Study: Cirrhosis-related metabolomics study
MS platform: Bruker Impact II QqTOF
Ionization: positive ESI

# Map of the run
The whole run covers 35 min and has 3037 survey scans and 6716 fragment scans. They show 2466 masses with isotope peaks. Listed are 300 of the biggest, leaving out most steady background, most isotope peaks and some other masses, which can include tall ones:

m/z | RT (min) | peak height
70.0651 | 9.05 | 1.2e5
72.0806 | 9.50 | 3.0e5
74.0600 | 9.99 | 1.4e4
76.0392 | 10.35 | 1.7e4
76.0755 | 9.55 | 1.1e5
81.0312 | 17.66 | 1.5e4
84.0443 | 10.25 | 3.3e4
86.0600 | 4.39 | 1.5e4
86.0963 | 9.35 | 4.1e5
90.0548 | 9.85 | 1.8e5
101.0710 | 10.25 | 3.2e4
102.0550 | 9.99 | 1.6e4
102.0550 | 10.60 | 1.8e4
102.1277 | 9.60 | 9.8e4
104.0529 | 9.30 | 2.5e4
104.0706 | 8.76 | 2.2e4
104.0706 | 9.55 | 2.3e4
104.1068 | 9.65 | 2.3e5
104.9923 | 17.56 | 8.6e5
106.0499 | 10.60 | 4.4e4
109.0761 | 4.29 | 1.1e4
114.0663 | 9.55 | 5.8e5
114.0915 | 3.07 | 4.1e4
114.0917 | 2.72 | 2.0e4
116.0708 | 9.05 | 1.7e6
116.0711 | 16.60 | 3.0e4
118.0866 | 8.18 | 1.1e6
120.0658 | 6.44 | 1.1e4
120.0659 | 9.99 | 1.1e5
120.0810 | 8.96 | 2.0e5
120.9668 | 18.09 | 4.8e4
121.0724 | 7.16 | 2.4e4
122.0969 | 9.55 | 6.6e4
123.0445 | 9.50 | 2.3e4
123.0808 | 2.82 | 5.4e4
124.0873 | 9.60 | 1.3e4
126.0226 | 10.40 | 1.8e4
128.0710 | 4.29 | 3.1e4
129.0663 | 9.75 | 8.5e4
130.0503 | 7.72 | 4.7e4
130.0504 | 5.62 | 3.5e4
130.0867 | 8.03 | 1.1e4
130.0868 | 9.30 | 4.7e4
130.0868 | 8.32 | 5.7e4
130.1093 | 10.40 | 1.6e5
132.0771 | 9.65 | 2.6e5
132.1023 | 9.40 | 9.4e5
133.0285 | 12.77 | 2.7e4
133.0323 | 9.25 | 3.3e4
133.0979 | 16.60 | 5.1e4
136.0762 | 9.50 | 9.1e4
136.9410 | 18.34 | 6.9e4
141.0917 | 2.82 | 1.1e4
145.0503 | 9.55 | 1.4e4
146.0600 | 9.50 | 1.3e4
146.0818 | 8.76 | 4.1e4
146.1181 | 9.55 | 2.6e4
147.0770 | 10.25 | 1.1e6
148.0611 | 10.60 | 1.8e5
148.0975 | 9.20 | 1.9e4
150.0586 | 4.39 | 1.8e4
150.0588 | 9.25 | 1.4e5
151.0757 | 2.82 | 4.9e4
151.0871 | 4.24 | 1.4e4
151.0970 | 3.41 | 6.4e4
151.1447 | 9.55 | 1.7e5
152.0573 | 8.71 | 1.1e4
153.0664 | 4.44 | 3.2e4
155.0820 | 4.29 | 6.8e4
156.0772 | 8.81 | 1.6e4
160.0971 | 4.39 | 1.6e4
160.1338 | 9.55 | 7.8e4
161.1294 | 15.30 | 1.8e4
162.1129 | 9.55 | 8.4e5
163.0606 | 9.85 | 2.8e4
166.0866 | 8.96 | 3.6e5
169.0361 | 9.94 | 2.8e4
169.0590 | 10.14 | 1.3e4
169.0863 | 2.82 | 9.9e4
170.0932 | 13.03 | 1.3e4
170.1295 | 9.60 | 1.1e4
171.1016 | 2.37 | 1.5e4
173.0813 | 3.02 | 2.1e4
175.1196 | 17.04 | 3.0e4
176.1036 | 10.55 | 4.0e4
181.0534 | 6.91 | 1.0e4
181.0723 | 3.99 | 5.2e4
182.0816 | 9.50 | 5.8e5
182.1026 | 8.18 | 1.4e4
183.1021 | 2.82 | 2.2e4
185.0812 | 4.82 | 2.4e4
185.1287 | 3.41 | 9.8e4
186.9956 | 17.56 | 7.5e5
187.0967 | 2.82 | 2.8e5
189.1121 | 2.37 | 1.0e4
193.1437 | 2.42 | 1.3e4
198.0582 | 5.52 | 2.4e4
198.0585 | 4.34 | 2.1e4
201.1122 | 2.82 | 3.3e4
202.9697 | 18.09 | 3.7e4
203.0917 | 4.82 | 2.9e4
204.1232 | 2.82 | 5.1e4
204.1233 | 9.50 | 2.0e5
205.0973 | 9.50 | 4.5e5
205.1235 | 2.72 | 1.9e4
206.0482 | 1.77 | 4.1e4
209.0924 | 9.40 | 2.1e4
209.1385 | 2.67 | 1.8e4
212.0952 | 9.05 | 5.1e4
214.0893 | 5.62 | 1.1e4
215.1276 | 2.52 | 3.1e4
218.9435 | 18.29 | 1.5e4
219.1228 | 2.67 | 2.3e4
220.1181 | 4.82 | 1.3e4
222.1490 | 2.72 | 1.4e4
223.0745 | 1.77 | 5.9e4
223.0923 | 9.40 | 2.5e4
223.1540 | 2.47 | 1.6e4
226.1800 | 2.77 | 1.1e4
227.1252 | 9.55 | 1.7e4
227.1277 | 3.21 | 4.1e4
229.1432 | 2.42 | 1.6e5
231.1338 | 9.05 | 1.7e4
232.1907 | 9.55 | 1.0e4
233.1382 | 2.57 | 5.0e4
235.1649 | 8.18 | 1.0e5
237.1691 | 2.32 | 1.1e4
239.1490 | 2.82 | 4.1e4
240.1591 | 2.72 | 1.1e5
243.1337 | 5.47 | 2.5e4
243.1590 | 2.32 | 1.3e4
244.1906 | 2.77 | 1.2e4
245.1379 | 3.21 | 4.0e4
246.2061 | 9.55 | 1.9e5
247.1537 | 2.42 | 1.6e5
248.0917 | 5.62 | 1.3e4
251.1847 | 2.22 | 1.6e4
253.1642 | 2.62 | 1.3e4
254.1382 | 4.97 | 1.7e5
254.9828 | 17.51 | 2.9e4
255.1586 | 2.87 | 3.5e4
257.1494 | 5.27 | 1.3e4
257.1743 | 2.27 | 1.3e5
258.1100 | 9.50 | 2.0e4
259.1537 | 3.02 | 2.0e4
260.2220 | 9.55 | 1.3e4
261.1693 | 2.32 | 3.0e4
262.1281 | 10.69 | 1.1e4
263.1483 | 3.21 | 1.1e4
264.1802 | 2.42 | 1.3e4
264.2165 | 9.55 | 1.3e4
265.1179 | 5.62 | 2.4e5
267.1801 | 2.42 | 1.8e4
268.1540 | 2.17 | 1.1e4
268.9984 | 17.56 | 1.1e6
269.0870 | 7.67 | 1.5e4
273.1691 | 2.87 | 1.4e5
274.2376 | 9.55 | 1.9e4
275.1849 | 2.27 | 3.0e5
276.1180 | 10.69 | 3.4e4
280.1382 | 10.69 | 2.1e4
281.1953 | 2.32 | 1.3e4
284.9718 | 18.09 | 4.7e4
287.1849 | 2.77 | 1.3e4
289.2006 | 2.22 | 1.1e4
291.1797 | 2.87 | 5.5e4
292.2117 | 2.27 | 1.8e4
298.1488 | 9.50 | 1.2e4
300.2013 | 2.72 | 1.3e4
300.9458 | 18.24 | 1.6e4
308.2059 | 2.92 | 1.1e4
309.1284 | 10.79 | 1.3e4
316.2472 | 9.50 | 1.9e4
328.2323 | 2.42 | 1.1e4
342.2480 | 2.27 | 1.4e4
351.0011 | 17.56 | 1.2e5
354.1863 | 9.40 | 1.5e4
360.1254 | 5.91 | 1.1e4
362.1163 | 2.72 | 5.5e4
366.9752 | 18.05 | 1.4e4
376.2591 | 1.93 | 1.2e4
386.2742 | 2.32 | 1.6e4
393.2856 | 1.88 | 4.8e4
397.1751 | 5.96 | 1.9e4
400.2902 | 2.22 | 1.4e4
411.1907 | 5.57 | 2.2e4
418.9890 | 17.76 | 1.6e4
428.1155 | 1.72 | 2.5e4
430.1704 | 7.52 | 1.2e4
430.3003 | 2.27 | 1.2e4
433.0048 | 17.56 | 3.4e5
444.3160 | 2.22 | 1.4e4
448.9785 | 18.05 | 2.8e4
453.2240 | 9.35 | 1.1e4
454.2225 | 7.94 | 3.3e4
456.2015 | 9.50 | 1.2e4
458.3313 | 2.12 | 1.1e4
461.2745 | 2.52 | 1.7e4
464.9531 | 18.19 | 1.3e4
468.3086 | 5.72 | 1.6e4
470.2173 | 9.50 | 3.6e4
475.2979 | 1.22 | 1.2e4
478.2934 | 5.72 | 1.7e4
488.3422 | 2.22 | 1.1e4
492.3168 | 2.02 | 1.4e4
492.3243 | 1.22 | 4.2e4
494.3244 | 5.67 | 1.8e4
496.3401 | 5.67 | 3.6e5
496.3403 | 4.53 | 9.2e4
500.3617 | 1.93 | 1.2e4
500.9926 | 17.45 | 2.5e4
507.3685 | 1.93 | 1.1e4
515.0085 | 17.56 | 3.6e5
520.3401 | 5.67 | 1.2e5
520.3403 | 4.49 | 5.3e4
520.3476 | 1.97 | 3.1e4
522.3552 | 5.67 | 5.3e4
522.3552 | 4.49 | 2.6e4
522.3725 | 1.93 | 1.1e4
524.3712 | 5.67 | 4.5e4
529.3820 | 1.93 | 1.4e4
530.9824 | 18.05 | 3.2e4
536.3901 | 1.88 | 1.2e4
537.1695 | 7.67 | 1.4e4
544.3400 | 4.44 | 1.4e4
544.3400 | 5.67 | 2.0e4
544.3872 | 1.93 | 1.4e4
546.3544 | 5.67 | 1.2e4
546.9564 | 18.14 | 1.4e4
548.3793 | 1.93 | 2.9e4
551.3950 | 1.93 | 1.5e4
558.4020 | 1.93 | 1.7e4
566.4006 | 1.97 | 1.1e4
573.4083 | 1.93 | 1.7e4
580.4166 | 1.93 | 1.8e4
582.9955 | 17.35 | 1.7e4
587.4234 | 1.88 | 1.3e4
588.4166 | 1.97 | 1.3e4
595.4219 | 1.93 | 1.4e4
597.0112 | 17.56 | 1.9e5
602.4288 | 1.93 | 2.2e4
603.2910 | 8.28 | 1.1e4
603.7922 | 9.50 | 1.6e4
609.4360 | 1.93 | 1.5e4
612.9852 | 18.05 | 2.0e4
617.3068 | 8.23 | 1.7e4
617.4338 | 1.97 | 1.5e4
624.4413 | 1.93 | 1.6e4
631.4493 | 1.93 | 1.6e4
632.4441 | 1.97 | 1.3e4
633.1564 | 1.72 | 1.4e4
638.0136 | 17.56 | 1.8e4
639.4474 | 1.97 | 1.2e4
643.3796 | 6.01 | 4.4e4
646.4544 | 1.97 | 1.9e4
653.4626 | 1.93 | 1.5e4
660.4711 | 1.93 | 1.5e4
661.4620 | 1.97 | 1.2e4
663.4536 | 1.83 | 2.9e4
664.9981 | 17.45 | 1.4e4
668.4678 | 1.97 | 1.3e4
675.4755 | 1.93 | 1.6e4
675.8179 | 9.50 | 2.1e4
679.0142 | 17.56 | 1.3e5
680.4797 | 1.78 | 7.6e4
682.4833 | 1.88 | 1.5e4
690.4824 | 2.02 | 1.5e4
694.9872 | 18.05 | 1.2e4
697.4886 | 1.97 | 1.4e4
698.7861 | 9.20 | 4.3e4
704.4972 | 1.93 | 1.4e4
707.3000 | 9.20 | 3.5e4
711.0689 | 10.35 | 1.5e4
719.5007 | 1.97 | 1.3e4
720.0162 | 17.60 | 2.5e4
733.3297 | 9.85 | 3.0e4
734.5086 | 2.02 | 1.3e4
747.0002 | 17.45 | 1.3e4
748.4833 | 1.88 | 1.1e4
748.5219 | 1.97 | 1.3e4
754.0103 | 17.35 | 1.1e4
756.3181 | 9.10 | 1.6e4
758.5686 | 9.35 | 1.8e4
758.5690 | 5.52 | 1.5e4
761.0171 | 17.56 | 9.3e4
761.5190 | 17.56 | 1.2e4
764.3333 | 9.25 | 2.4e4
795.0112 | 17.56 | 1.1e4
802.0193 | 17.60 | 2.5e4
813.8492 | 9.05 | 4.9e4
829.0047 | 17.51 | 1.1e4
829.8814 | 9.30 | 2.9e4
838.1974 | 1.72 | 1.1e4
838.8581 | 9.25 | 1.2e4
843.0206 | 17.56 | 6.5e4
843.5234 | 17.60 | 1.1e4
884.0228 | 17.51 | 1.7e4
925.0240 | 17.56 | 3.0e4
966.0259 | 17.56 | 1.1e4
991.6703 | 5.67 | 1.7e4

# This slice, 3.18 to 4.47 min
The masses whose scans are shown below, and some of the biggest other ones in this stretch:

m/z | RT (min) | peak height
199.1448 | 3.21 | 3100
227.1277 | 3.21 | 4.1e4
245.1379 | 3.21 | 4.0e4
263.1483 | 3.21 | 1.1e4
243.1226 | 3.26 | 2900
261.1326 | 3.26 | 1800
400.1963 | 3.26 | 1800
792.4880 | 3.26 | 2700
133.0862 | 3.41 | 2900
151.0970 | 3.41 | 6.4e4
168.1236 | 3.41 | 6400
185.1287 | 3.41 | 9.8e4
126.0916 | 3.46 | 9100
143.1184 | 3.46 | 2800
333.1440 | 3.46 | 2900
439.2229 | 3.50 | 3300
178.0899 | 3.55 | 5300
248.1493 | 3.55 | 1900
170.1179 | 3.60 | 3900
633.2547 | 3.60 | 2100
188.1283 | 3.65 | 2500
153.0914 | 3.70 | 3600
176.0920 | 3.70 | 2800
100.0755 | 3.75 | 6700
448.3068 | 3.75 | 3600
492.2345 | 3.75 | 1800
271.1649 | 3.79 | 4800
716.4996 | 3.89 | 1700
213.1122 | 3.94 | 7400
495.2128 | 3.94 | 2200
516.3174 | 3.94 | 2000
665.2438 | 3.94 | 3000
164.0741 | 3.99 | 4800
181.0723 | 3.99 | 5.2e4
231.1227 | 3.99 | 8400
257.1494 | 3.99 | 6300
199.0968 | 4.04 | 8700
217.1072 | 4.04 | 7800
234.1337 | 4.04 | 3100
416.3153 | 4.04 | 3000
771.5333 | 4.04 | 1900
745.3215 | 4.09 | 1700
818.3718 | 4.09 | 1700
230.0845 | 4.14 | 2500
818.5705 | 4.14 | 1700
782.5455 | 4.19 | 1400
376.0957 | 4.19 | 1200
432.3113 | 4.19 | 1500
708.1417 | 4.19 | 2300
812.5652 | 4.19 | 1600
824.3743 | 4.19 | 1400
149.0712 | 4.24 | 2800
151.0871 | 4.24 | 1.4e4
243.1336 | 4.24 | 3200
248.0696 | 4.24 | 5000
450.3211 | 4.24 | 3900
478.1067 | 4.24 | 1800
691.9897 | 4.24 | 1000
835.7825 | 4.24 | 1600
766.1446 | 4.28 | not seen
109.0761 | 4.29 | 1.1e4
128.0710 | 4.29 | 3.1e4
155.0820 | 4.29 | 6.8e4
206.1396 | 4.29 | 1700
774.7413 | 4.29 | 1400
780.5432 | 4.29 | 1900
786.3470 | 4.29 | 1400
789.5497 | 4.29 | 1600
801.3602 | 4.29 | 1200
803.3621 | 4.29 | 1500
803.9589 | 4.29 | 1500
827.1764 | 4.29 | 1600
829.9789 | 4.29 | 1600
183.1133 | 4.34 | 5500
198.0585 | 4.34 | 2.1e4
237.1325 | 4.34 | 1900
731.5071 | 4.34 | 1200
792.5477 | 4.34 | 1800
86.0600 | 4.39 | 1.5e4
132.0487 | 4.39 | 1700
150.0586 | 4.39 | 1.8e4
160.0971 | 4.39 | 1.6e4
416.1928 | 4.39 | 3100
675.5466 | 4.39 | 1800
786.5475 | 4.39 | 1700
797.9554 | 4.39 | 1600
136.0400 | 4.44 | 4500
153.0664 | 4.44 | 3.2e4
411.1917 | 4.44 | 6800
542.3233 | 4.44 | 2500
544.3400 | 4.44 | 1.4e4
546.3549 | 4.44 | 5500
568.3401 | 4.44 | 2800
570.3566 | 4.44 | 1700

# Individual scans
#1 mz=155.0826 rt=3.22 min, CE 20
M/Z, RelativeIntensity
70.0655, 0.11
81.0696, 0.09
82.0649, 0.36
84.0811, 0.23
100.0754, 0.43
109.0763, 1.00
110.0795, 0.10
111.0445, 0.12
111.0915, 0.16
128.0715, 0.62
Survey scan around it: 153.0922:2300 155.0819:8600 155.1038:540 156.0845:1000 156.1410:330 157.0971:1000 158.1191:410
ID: Likely 1-(cyanomethyl)pyrrolidine-2-carboxylic acid, N#CCN1CCCC1C(=O)O (C7H10N2O2, [M+H]+). (p = 0.71). Likely class: Carboxylic acids and derivatives.
Peak assignments:
  128.0715 C6H10NO2+ (loss of HCN)
  111.0915 C6H11N2+ (loss of CO2)
  111.0445 C6H7O2+ (loss of CH4N2)
  109.0763 C6H9N2+ (loss of CH2O2)
  100.0754 C5H10NO+ (loss of C2HNO)
  84.0811 C5H10N+ (loss of C2HNO2)
  82.0649 C5H8N+ (loss of C2H3NO2)
  81.0696 C6H9+ (loss of CH2N2O2)
  70.0655 C4H8N+ pyrrolinium (proline/pyrrolidine immonium)
Possible structures for C7H10N2O2 [M+H]+ (probability):
  1-(cyanomethyl)pyrrolidine-2-carboxylic acid, N#CCN1CCCC1C(=O)O (0.71)
  something else (0.29)

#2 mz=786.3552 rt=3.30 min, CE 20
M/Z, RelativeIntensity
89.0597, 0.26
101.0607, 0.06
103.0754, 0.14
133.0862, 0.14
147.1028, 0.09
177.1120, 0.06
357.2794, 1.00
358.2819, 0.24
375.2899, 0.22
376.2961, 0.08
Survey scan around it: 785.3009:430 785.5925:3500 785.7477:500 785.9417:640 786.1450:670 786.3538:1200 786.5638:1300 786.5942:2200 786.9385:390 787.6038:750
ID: By mass alone: 89.0597 C4H9O2+. The spectrum may be mixed.

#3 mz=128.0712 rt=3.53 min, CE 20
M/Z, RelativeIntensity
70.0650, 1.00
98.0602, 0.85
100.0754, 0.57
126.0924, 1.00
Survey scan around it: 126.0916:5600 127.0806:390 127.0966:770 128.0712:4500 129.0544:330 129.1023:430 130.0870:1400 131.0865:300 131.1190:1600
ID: This mass peaks at the same time as that of scan 1, whose fragments include this mass, so it may be a piece broken off in the ion source. Going by this scan only: Ion formula probably C6H10NO2+. (p = 0.55).
Peak assignments:
  100.0754 C5H10NO+ (loss of CO)
  98.0602 C5H8NO+ (loss of CH2O)
  70.0650 C4H8N+ (loss of C2H2O2)

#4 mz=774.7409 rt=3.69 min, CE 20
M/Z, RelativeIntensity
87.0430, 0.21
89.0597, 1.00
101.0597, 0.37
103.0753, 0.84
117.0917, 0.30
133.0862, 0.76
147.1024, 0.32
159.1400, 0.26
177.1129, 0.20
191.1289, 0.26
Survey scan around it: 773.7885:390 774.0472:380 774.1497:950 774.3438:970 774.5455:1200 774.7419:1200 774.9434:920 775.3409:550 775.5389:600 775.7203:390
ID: By mass alone: 159.1400 C9H19O2+, 89.0597 C4H9O2+, 87.0430 C4H7O2+. The spectrum may be mixed.

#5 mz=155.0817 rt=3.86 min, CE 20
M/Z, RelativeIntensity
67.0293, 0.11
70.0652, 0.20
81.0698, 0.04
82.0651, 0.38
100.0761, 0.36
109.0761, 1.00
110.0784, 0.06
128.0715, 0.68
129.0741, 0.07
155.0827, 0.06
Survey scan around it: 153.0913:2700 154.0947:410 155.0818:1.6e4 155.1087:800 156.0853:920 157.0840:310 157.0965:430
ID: Likely 1-(cyanomethyl)pyrrolidine-2-carboxylic acid, N#CCN1CCCC1C(=O)O (C7H10N2O2, [M+H]+). (p = 0.72). Likely class: Carboxylic acids and derivatives.
Peak assignments:
  155.0827 precursor
  128.0715 C6H10NO2+ (loss of HCN)
  109.0761 C6H9N2+ (loss of CH2O2)
  100.0761 C5H10NO+ (loss of C2HNO)
  82.0651 C5H8N+ (loss of C2H3NO2)
  81.0698 C6H9+ (loss of CH2N2O2)
  70.0652 C4H8N+ pyrrolinium (proline/pyrrolidine immonium)
  67.0293 C3H3N2+ (loss of C4H8O2)
Possible structures for C7H10N2O2 [M+H]+ (probability):
  1-(cyanomethyl)pyrrolidine-2-carboxylic acid, N#CCN1CCCC1C(=O)O (0.72)
  something else (0.28)

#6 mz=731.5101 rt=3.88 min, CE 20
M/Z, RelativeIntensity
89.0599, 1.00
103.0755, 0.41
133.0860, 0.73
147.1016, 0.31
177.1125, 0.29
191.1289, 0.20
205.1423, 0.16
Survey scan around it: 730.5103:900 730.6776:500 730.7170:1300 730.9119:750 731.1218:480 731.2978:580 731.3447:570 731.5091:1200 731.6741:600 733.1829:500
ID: By mass alone: 89.0599 C4H9O2+. Tentative formulas, best first: C43H71O9+, score 0.18. The spectrum may be mixed.

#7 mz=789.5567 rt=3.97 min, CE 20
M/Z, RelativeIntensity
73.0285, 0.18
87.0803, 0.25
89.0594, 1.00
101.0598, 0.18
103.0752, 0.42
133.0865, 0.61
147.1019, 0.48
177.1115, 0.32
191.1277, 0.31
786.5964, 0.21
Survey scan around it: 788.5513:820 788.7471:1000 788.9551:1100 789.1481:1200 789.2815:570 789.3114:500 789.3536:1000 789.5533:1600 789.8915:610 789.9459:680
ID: By mass alone: 89.0594 C4H9O2+, 73.0285 C3H5O2+. The spectrum may be mixed.

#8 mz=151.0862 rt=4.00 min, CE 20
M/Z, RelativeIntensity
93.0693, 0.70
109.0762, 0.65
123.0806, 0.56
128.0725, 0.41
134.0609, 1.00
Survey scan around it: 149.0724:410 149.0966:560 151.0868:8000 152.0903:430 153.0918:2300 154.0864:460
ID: Ion C8H11N2O+, likely [M+H]+ of C8H10N2O; structure open. (p = 0.71).
Peak assignments:
  134.0609 C8H8NO+ (loss of NH3)
  109.0762 C6H9N2+ (loss of C2H2O)
  93.0693 C7H9+ (loss of CH2N2O)
Possible structures for C8H10N2O [M+H]+ (probability):
  2-amino-1,3-dihydroisoindol-4-ol, NN1Cc2cccc(O)c2C1 (0.22)
  2-amino-1,3-dihydroisoindol-5-ol, NN1Cc2ccc(O)cc2C1 (0.04)
  something else (0.74)

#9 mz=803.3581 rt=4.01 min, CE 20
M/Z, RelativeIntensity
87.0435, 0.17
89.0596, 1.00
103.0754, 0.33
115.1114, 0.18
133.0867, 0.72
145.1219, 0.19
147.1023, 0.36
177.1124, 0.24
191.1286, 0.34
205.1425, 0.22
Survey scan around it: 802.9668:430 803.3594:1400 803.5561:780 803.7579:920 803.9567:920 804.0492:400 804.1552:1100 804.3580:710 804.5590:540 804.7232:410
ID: By mass alone: 89.0596 C4H9O2+, 87.0435 C4H7O2+. The spectrum may be mixed.

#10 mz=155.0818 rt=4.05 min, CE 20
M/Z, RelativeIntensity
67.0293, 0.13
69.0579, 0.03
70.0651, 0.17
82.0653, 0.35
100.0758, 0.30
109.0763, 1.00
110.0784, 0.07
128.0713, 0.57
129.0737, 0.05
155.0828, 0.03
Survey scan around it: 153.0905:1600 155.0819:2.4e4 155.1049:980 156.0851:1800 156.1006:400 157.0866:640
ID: Likely 1-(cyanomethyl)pyrrolidine-2-carboxylic acid, N#CCN1CCCC1C(=O)O (C7H10N2O2, [M+H]+). (p = 0.72). Likely class: Carboxylic acids and derivatives.
Peak assignments:
  155.0828 precursor
  128.0713 C6H10NO2+ (loss of HCN)
  109.0763 C6H9N2+ (loss of CH2O2)
  100.0758 C5H10NO+ (loss of C2HNO)
  82.0653 C5H8N+ (loss of C2H3NO2)
  70.0651 C4H8N+ pyrrolinium (proline/pyrrolidine immonium)
  67.0293 C3H3N2+ (loss of C4H8O2)
Possible structures for C7H10N2O2 [M+H]+ (probability):
  1-(cyanomethyl)pyrrolidine-2-carboxylic acid, N#CCN1CCCC1C(=O)O (0.72)
  something else (0.28)

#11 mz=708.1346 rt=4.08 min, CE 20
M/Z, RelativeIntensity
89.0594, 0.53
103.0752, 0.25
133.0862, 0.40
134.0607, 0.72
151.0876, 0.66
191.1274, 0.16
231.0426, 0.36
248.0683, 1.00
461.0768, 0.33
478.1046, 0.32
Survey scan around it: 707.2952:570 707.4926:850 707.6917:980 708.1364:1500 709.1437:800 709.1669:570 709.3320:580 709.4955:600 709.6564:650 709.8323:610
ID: By mass alone: 89.0594 C4H9O2+. Tentative formulas, best first: C30H31NO17P+, score 0.29. The spectrum may be mixed.

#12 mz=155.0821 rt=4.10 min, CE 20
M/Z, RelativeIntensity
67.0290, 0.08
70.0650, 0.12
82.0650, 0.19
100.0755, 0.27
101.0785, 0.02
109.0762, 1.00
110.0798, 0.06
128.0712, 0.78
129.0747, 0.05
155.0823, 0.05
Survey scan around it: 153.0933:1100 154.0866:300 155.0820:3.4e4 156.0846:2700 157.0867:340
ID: Likely 1-(cyanomethyl)pyrrolidine-2-carboxylic acid, N#CCN1CCCC1C(=O)O (C7H10N2O2, [M+H]+). (p = 0.72).
Peak assignments:
  155.0823 precursor
  128.0712 C6H10NO2+ (loss of HCN)
  109.0762 C6H9N2+ (loss of CH2O2)
  100.0755 C5H10NO+ (loss of C2HNO)
  82.0650 C5H8N+ (loss of C2H3NO2)
  70.0650 C4H8N+ pyrrolinium (proline/pyrrolidine immonium)
  67.0290 C3H3N2+ (loss of C4H8O2)
Possible structures for C7H10N2O2 [M+H]+ (probability):
  1-(cyanomethyl)pyrrolidine-2-carboxylic acid, N#CCN1CCCC1C(=O)O (0.72)
  something else (0.28)

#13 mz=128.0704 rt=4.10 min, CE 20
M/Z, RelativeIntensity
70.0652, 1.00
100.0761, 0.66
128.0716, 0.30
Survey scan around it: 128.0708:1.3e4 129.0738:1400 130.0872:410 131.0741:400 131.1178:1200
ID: This mass peaks at the same time as that of scan 1, whose fragments include this mass, so it may be a piece formed before the scan. Going by this scan only: The ion is C6H10NO2+. May be an in-source fragment. (p = 0.99).
Peak assignments:
  128.0716 precursor
  100.0761 C5H10NO+ (loss of CO)
  70.0652 C4H8N+ (loss of C2H2O2)

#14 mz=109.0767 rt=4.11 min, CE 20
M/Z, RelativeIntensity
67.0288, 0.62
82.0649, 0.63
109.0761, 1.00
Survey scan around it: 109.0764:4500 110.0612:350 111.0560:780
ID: This mass peaks at the same time as that of scan 1, which has this ion among its fragments, so it may be a piece broken off in the ion source. Without that clue: The ion is C6H9N2+. May be an in-source fragment. (p = 1.00).
Peak assignments:
  109.0761 precursor
  82.0649 C5H8N+ (loss of HCN)
  67.0288 C3H3N2+ (loss of C3H6)

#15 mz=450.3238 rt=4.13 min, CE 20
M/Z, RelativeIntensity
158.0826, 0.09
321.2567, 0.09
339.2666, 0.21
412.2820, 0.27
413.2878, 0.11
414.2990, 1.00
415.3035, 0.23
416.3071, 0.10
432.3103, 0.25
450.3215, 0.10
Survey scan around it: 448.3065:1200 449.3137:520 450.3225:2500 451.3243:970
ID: Glycoursodeoxycholic acid, CC(CCC(=O)NCC(=O)O)C1CCC2C3C(O)CC4CC(O)CCC4(C)C3CCC12C or a close isomer (C26H43NO5, [M+H]+). (p = 0.93). Likely class: Steroids and steroid derivatives. This scan alone may not settle the call.
Peak assignments:
  450.3215 precursor
  432.3103 C26H42NO4+ (loss of H2O)
  414.2990 C26H40NO3+ (loss of 2 H2O)
  339.2666 C24H35O+
  321.2567 C24H33+
  158.0826 C7H12NO3+

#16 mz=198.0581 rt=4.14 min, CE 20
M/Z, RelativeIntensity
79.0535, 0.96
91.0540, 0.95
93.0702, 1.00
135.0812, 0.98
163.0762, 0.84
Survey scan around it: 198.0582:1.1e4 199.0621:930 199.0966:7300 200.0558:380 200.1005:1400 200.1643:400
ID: Ion formula probably C9H12NO2S+. (p = 0.75).
Peak assignments:
  135.0812 C9H11O+ (loss of HNOS)
  93.0702 C7H9+
  91.0540 C7H7+
  79.0535 C6H7+

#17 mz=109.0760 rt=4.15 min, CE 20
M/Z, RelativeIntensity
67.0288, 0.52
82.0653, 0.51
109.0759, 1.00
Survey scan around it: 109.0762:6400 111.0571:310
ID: This mass peaks at the same time as that of scan 1, which has this ion among its fragments, so it may be a piece broken off in the ion source. From this scan alone: Ion C6H9N2+, likely [M+H]+ of C6H8N2; structure open. (p = 0.97).
Peak assignments:
  109.0759 precursor
  82.0653 C5H8N+ (loss of HCN)
  67.0288 C3H3N2+ (loss of C3H6)

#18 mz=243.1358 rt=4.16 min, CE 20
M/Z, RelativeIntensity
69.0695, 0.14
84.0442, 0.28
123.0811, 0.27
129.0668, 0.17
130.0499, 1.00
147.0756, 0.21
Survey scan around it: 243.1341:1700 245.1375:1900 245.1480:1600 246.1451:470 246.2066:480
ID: Ion C11H19N2O4+, likely [M+H]+ of C11H18N2O4; structure open. (p = 0.95).
Peak assignments:
  147.0756 C5H11N2O3+ (loss of C6H8O)
  130.0499 C5H8NO3+
  129.0668 C5H9N2O2+
  123.0811 C8H11O+
  84.0442 C4H6NO+
  69.0695 C5H9+
Possible structures for C11H18N2O4 [M+H]+ (probability):
  5-amino-2-(hex-2-enoylamino)-5-oxopentanoic acid, CCCC=CC(=O)NC(CCC(N)=O)C(=O)O (in silico) (0.19)
  something else (0.81)

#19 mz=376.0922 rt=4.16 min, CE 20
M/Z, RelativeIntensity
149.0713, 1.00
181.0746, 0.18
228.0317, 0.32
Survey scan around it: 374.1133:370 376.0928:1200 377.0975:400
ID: COc1ccc2nc(S(=O)Cc3ncc(C(=O)O)c(OC)c3C)[nH]c2c1 or a close isomer (C17H17N3O5S, [M+H]+). (p = 0.94). Likely class: Benzimidazoles.
Peak assignments:
  181.0746 C12H9N2+
  149.0713 C8H9N2O+
Possible structures for C17H17N3O5S [M+H]+ (probability):
  COc1ccc2nc(S(=O)Cc3ncc(C(=O)O)c(OC)c3C)[nH]c2c1 (0.45)
  something else (0.55)

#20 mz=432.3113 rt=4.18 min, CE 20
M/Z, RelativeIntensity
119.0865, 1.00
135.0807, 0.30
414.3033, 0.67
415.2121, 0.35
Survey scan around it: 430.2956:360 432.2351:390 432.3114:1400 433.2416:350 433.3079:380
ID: Comes out with scan 15, which has this ion among its fragments, so it may be a piece formed before the scan. Going by this scan only: Ion C26H42NO4+, likely [M+H]+ of C26H41NO4; structure open. (p = 0.74).
Peak assignments:
  414.3033 C26H40NO3+ (loss of H2O)
  135.0807 C9H11O+
  119.0865 C9H11+

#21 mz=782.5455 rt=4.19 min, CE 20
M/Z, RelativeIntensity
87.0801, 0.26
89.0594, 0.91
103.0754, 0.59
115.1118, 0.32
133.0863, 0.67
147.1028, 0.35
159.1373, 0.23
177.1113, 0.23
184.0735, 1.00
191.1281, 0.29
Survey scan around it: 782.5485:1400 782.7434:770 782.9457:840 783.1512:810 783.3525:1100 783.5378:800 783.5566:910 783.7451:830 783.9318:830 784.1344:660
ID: By mass alone: 89.0594 C4H9O2+. The spectrum may be mixed.

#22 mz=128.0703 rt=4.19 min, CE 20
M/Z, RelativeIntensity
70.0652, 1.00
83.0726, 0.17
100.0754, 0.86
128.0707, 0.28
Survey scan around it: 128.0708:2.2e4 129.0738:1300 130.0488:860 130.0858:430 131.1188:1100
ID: This mass peaks at the same time as that of scan 1, which has this ion among its fragments, so it may be a piece formed before the scan. Without that clue: The ion is C6H10NO2+. (p = 0.99).
Peak assignments:
  128.0707 precursor
  100.0754 C5H10NO+ (loss of CO)
  70.0652 C4H8N+ (loss of C2H2O2)
Possible structures for C6H9NO2 [M+H]+ (probability):
  5,6,7,7a-tetrahydro-3H-pyrrolo[1,2-c][1,3]oxazol-1-one, O=C1OCN2CCCC12 (0.21)
  something else (0.79)

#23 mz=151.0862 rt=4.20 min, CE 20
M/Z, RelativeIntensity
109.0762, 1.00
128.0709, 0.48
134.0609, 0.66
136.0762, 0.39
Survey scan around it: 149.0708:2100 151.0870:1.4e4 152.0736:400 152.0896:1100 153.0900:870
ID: Ion C8H11N2O+, likely [M+H]+ of C8H10N2O; structure open. (p = 0.76).
Peak assignments:
  134.0609 C8H8NO+ (loss of NH3)
  109.0762 C6H9N2+ (loss of C2H2O)
Possible structures for C8H10N2O [M+H]+ (probability):
  3-Aminoacetanilide, CC(=O)Nc1cccc(N)c1 (0.07)
  4`-Aminoacetanilide, CC(=O)Nc1ccc(N)cc1 (0.04)
  N-(4H-azepin-5-yl)acetamide, CC(=O)NC1=CC=NC=CC1 (0.04)
  something else (0.85)

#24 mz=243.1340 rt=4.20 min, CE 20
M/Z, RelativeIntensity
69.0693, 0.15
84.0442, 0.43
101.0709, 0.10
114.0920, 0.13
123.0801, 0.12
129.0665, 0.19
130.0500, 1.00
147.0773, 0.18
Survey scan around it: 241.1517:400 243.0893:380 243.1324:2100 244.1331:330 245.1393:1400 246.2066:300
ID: Ion C11H19N2O4+, likely [M+H]+ of C11H18N2O4; structure open. (p = 0.73). Likely class: Carboxylic acids and derivatives.
Peak assignments:
  147.0773 C5H11N2O3+ (loss of C6H8O)
  130.0500 C5H8NO3+
  129.0665 C5H9N2O2+
  123.0801 C8H11O+
  114.0920 C6H12NO+
  101.0709 C4H9N2O+
  84.0442 C4H6NO+
  69.0693 C5H9+

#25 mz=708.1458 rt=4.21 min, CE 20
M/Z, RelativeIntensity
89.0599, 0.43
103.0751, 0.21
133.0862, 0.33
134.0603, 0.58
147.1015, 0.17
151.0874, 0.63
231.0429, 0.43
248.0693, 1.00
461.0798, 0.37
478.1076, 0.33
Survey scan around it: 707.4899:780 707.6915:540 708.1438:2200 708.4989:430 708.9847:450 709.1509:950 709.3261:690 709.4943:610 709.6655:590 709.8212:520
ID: By mass alone: 89.0599 C4H9O2+. The spectrum may be mixed.

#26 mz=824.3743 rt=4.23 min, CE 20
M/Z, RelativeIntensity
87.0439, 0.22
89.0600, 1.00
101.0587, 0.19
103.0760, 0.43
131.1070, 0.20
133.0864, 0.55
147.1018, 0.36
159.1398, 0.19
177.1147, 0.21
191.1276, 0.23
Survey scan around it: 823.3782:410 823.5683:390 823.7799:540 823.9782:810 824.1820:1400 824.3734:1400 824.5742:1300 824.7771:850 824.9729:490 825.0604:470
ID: By mass alone: 89.0600 C4H9O2+, 87.0439 C4H7O2+. The spectrum may be mixed.

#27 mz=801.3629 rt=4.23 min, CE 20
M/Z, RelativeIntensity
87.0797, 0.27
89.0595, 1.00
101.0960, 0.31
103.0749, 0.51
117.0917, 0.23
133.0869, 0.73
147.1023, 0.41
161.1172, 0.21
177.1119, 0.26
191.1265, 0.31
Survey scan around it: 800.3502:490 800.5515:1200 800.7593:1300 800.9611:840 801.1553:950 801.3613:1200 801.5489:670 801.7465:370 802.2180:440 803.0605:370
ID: By mass alone: 89.0595 C4H9O2+. The spectrum may be mixed.

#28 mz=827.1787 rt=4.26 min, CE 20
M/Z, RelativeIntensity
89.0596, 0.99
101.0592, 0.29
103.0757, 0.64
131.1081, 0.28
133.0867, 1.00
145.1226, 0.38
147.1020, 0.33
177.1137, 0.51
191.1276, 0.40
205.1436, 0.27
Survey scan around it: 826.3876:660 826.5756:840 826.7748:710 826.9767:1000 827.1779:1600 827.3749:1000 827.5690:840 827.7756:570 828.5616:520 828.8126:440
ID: By mass alone: 89.0596 C4H9O2+. The spectrum may be mixed.

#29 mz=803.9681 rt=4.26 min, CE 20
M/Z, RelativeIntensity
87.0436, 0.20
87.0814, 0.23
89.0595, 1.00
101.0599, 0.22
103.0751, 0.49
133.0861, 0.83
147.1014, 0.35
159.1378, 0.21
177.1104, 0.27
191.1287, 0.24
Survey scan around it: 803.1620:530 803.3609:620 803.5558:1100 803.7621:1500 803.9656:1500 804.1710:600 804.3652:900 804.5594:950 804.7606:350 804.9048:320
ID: By mass alone: 89.0595 C4H9O2+, 87.0436 C4H7O2+. The spectrum may be mixed.

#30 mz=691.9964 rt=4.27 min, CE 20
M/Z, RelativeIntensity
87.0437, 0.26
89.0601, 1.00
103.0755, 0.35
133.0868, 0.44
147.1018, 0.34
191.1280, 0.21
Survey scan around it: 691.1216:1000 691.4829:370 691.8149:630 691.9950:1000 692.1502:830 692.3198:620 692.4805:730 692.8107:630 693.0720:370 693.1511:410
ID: By mass alone: 89.0601 C4H9O2+, 87.0437 C4H7O2+. The spectrum may be mixed.

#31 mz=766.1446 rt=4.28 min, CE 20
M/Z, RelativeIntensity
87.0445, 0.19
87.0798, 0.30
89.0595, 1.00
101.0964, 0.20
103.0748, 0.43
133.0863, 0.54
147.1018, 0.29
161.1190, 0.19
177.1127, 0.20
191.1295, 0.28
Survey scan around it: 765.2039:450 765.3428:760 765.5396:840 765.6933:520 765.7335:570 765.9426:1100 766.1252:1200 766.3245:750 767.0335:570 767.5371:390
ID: By mass alone: 89.0595 C4H9O2+, 87.0445 C4H7O2+.

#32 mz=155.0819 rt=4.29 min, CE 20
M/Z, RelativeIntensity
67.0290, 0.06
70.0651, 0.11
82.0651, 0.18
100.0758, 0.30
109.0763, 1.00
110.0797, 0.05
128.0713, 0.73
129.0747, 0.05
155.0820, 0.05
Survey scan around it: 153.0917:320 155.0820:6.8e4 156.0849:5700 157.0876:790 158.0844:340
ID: Likely 1-(cyanomethyl)pyrrolidine-2-carboxylic acid, N#CCN1CCCC1C(=O)O (C7H10N2O2, [M+H]+). (p = 0.72). Likely class: Carboxylic acids and derivatives.
Peak assignments:
  155.0820 precursor
  128.0713 C6H10NO2+ (loss of HCN)
  109.0763 C6H9N2+ (loss of CH2O2)
  100.0758 C5H10NO+ (loss of C2HNO)
  82.0651 C5H8N+ (loss of C2H3NO2)
  70.0651 C4H8N+ pyrrolinium (proline/pyrrolidine immonium)
  67.0290 C3H3N2+ (loss of C4H8O2)
Possible structures for C7H10N2O2 [M+H]+ (probability):
  1-(cyanomethyl)pyrrolidine-2-carboxylic acid, N#CCN1CCCC1C(=O)O (0.72)
  something else (0.28)

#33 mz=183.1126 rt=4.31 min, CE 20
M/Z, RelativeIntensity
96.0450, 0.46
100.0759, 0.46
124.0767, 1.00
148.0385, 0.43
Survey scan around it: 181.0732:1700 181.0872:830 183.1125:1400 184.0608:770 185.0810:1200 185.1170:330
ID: The ion is C9H15N2O2+. (p = 0.99).
Peak assignments:
  124.0767 C7H10NO+ (loss of C2H5NO)
  100.0759 C5H10NO+ (loss of C4H5NO)
  96.0450 C5H6NO+ (loss of C4H9NO)
Possible structures for C9H14N2O2 [M+H]+ (probability):
  CC(=O)NCCCN1CC=CC1=O (in silico) (0.14)
  something else (0.86)

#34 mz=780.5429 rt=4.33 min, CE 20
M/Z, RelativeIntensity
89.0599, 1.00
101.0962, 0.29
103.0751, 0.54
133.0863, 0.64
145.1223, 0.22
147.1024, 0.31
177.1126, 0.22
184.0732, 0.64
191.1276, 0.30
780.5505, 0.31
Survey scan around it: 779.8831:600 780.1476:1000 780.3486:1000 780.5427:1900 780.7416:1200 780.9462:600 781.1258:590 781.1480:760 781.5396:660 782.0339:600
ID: Probably PC 34:2, C42H80NO8P, as [M+Na]+. This ion alone may not settle the call. (p = 0.87) The spectrum may be mixed.
Peak assignments:
  780.5505 precursor
  191.1276 C9H19O4+
  147.1024 C7H15O3+
  145.1223 C8H17O2+
  103.0751 C5H11O2+
  101.0962 C6H13O+

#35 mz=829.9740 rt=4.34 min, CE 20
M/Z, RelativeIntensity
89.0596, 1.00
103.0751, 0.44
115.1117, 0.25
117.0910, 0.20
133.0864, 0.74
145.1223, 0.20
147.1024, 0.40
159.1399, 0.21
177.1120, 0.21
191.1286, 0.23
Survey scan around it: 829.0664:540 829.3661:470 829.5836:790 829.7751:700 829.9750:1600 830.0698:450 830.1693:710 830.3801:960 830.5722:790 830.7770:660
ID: By mass alone: 159.1399 C9H19O2+, 89.0596 C4H9O2+. The spectrum may be mixed.

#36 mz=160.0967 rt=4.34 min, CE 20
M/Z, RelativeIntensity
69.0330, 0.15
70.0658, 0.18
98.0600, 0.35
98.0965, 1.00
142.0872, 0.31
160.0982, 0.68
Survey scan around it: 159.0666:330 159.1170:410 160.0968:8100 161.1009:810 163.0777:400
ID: Ion C7H14NO3+, likely [M+H]+ of C7H13NO3; structure open. (p = 0.93).
Peak assignments:
  160.0982 precursor
  142.0872 C7H12NO2+ (loss of H2O)
  98.0965 C6H12N+ (loss of CH2O3)
  98.0600 C5H8NO+ (loss of C2H6O2)
  70.0658 C4H8N+ (loss of C3H6O3)
  69.0330 C4H5O+ (loss of C3H9NO2)
Possible structures for C7H13NO3 [M+H]+ (probability):
  1-(2,3-dihydroxypropyl)pyrrolidin-2-one, O=C1CCCN1CC(O)CO (in silico) (0.11)
  O=C(O)CC(O)C1CCCN1 (in silico) (0.05)
  C2:0 N-Acyl 5-aminovaleric acid, CC(=O)NCCCCC(=O)O (0.03)
  something else (0.81)

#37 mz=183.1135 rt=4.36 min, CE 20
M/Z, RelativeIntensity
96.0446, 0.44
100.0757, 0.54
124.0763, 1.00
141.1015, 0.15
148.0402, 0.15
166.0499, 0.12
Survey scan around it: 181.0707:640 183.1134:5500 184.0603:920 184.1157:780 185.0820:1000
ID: Ion C9H15N2O2+, likely [M+H]+ of C9H14N2O2; structure open. (p = 0.70).
Peak assignments:
  141.1015 C7H13N2O+ (loss of C2H2O)
  124.0763 C7H10NO+ (loss of C2H5NO)
  100.0757 C5H10NO+ (loss of C4H5NO)
  96.0446 C5H6NO+ (loss of C4H9NO)
Possible structures for C9H14N2O2 [M+H]+ (probability):
  CC(=O)NCCCN1CC=CC1=O (in silico) (0.14)
  something else (0.86)

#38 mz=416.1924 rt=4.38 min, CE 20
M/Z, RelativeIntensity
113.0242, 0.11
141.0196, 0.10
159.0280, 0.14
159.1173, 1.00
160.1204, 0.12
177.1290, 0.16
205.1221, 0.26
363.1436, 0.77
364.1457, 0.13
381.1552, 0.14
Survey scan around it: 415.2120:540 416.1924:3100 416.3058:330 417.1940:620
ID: Ion C19H30NO9+, likely [M+NH4]+ of C19H26O9; structure open. (p = 0.96).
Peak assignments:
  381.1552 C19H25O8+ (loss of H2O + NH3)
  363.1436 C19H23O7+ (loss of 2 H2O + NH3)
  205.1221 C13H17O2+
  177.1290 C12H17O+
  159.1173 C12H15+
  159.0280 C6H7O5+
  141.0196 C6H5O4+
  113.0242 C5H5O3+

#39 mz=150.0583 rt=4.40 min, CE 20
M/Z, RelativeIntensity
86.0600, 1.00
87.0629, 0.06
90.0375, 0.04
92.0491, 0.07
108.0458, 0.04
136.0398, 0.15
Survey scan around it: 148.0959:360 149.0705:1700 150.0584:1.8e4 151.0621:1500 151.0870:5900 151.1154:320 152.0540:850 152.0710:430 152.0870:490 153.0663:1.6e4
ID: Ion C5H12NO2S+, likely [M+H]+ of C5H11NO2S; structure open. (p = 0.98).
Peak assignments:
  86.0600 C4H8NO+ (loss of CH4OS)

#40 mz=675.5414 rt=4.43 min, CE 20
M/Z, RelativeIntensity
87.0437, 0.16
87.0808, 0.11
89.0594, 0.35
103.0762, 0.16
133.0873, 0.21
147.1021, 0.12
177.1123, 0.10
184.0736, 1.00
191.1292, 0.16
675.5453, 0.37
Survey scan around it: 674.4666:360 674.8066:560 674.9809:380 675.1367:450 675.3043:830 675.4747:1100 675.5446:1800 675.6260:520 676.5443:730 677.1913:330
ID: Probably SM 32:1;O2, C37H75N2O6P, as [M+H]+. (p = 0.77) The spectrum may be mixed.
Peak assignments:
  675.5453 precursor
  184.0736 C5H15NO4P+
  147.1021 C7H15O3+
  103.0762 C5H11O2+
  87.0808 C5H11O+
  87.0437 C4H7O2+

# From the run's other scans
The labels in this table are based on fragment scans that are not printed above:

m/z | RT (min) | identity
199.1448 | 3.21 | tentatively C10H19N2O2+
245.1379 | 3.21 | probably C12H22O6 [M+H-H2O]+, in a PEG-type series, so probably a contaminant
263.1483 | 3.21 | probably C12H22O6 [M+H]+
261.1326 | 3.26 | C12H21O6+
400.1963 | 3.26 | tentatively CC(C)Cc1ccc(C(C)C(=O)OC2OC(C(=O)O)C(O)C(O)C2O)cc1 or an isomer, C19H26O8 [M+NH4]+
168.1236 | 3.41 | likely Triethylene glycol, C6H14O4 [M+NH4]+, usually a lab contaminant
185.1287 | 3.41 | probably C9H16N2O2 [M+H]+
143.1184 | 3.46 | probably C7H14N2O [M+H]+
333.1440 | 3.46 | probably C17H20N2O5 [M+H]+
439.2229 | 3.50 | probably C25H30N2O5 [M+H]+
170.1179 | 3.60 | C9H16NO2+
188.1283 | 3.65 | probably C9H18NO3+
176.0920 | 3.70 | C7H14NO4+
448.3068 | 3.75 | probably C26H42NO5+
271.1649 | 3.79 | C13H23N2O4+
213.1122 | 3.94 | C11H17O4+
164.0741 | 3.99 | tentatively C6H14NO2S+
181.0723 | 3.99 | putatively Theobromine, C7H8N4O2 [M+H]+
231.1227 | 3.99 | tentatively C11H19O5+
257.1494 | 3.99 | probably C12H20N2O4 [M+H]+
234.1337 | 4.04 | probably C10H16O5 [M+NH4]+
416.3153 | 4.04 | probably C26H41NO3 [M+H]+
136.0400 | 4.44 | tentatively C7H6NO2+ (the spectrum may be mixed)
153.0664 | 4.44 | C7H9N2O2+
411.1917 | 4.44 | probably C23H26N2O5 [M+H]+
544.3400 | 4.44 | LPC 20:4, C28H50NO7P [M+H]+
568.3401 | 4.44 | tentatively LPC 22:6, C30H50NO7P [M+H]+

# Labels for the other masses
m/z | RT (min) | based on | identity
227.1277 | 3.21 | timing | probably [M+H-2H2O]+ of the molecule that gives 263.1483 (C12H22O6)
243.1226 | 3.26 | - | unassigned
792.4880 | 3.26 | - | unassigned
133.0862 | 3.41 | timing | probably [M+H-H2O]+ of the molecule that gives 168.1236 (likely Triethylene glycol), usually a lab contaminant
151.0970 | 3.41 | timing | probably [M+H]+ of the molecule that gives 168.1236 (likely Triethylene glycol), usually a lab contaminant
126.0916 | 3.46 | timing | probably [M+H-NH3]+ of the molecule that gives 143.1184 (C7H14N2O)
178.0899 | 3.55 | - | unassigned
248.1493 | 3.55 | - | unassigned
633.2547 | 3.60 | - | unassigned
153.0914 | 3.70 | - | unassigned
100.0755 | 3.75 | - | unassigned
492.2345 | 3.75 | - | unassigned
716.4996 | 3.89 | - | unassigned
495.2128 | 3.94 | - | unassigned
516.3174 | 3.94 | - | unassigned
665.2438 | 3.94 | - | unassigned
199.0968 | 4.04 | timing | probably [M+H-H2O]+ of the molecule that gives 234.1337 (C10H16O5)
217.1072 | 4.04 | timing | probably [M+H]+ of the molecule that gives 234.1337 (C10H16O5)
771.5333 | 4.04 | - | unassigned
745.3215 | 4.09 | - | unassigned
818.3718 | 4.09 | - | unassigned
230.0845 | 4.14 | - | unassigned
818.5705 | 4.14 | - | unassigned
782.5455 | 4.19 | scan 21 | unassigned
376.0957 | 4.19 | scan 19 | COc1ccc2nc(S(=O)Cc3ncc(C(=O)O)c(OC)c3C)[nH]c2c1 or an isomer, C17H17N3O5S [M+H]+
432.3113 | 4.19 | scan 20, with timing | C26H42NO4+, probably an in-source fragment of the molecule that gives 450.3211 (likely Glycoursodeoxycholic acid or an isomer)
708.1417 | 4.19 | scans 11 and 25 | unassigned
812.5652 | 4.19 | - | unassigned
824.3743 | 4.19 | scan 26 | unassigned
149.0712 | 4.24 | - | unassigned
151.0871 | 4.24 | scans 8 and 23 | probably C8H10N2O [M+H]+
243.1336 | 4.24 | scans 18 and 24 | probably C11H18N2O4 [M+H]+
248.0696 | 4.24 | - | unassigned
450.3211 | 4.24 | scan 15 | likely Glycoursodeoxycholic acid or an isomer, C26H43NO5 [M+H]+
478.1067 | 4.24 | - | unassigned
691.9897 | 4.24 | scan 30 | unassigned
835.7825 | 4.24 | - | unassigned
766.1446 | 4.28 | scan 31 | unassigned
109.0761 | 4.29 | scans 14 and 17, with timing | C6H9N2+, probably an in-source fragment of the molecule that gives 155.0820 (likely 1-(cyanomethyl)pyrrolidine-2-carboxylic acid)
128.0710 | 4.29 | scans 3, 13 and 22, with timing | C6H10NO2+, probably an in-source fragment of the molecule that gives 155.0820 (likely 1-(cyanomethyl)pyrrolidine-2-carboxylic acid)
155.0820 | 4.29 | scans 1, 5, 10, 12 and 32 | likely 1-(cyanomethyl)pyrrolidine-2-carboxylic acid, C7H10N2O2 [M+H]+
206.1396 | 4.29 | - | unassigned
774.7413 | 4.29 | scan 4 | unassigned
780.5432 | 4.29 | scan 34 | likely PC 34:2, C42H80NO8P [M+Na]+ (the spectrum may be mixed)
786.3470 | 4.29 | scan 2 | unassigned
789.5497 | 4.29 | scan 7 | unassigned
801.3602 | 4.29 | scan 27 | unassigned
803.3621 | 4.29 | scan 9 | unassigned
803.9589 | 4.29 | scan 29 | unassigned
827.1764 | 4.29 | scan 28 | unassigned
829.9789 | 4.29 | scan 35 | unassigned
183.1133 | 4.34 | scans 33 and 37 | probably C9H14N2O2 [M+H]+
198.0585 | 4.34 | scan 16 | tentatively C9H12NO2S+
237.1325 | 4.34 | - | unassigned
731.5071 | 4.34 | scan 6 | unassigned
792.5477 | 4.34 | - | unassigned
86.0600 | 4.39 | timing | probably an in-source fragment of the molecule that gives 150.0586 (C5H11NO2S)
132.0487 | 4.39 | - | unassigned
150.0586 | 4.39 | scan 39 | probably C5H11NO2S [M+H]+
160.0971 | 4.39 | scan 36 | probably C7H13NO3 [M+H]+
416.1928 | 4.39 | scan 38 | probably C19H26O9 [M+NH4]+
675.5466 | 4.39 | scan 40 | likely SM 32:1;O2, C37H75N2O6P [M+H]+ (the spectrum may be mixed)
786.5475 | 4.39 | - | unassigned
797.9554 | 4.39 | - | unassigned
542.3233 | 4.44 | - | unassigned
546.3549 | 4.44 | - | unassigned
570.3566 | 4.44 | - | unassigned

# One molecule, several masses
- At 3.21 min, 2 masses probably come from one molecule, C12H22O6: 263.1483 [M+H]+ and 227.1277 [M+H-2H2O]+.
- At 3.41 min, 3 masses probably come from one molecule, likely Triethylene glycol (C6H14O4), usually a lab contaminant: 168.1236 [M+NH4]+, 151.0970 [M+H]+ and 133.0862 [M+H-H2O]+.
- At 3.46 min, 2 masses probably come from one molecule, C7H14N2O: 143.1184 [M+H]+ and 126.0916 [M+H-NH3]+.
- At 4.04 min, 3 masses probably come from one molecule, C10H16O5: 234.1337 [M+NH4]+, 217.1072 [M+H]+ and 199.0968 [M+H-H2O]+.
- At 4.24 min, 2 masses probably come from one molecule, likely Glycoursodeoxycholic acid or an isomer (C26H43NO5): 450.3211 [M+H]+ and 432.3113 fragment.
- At 4.29 min, 3 masses probably come from one molecule, likely 1-(cyanomethyl)pyrrolidine-2-carboxylic acid (C7H10N2O2): 155.0820 [M+H]+, 109.0761 fragment and 128.0710 fragment.
- At 4.39 min, 2 masses probably come from one molecule, C5H11NO2S: 150.0586 [M+H]+ and 86.0600 fragment.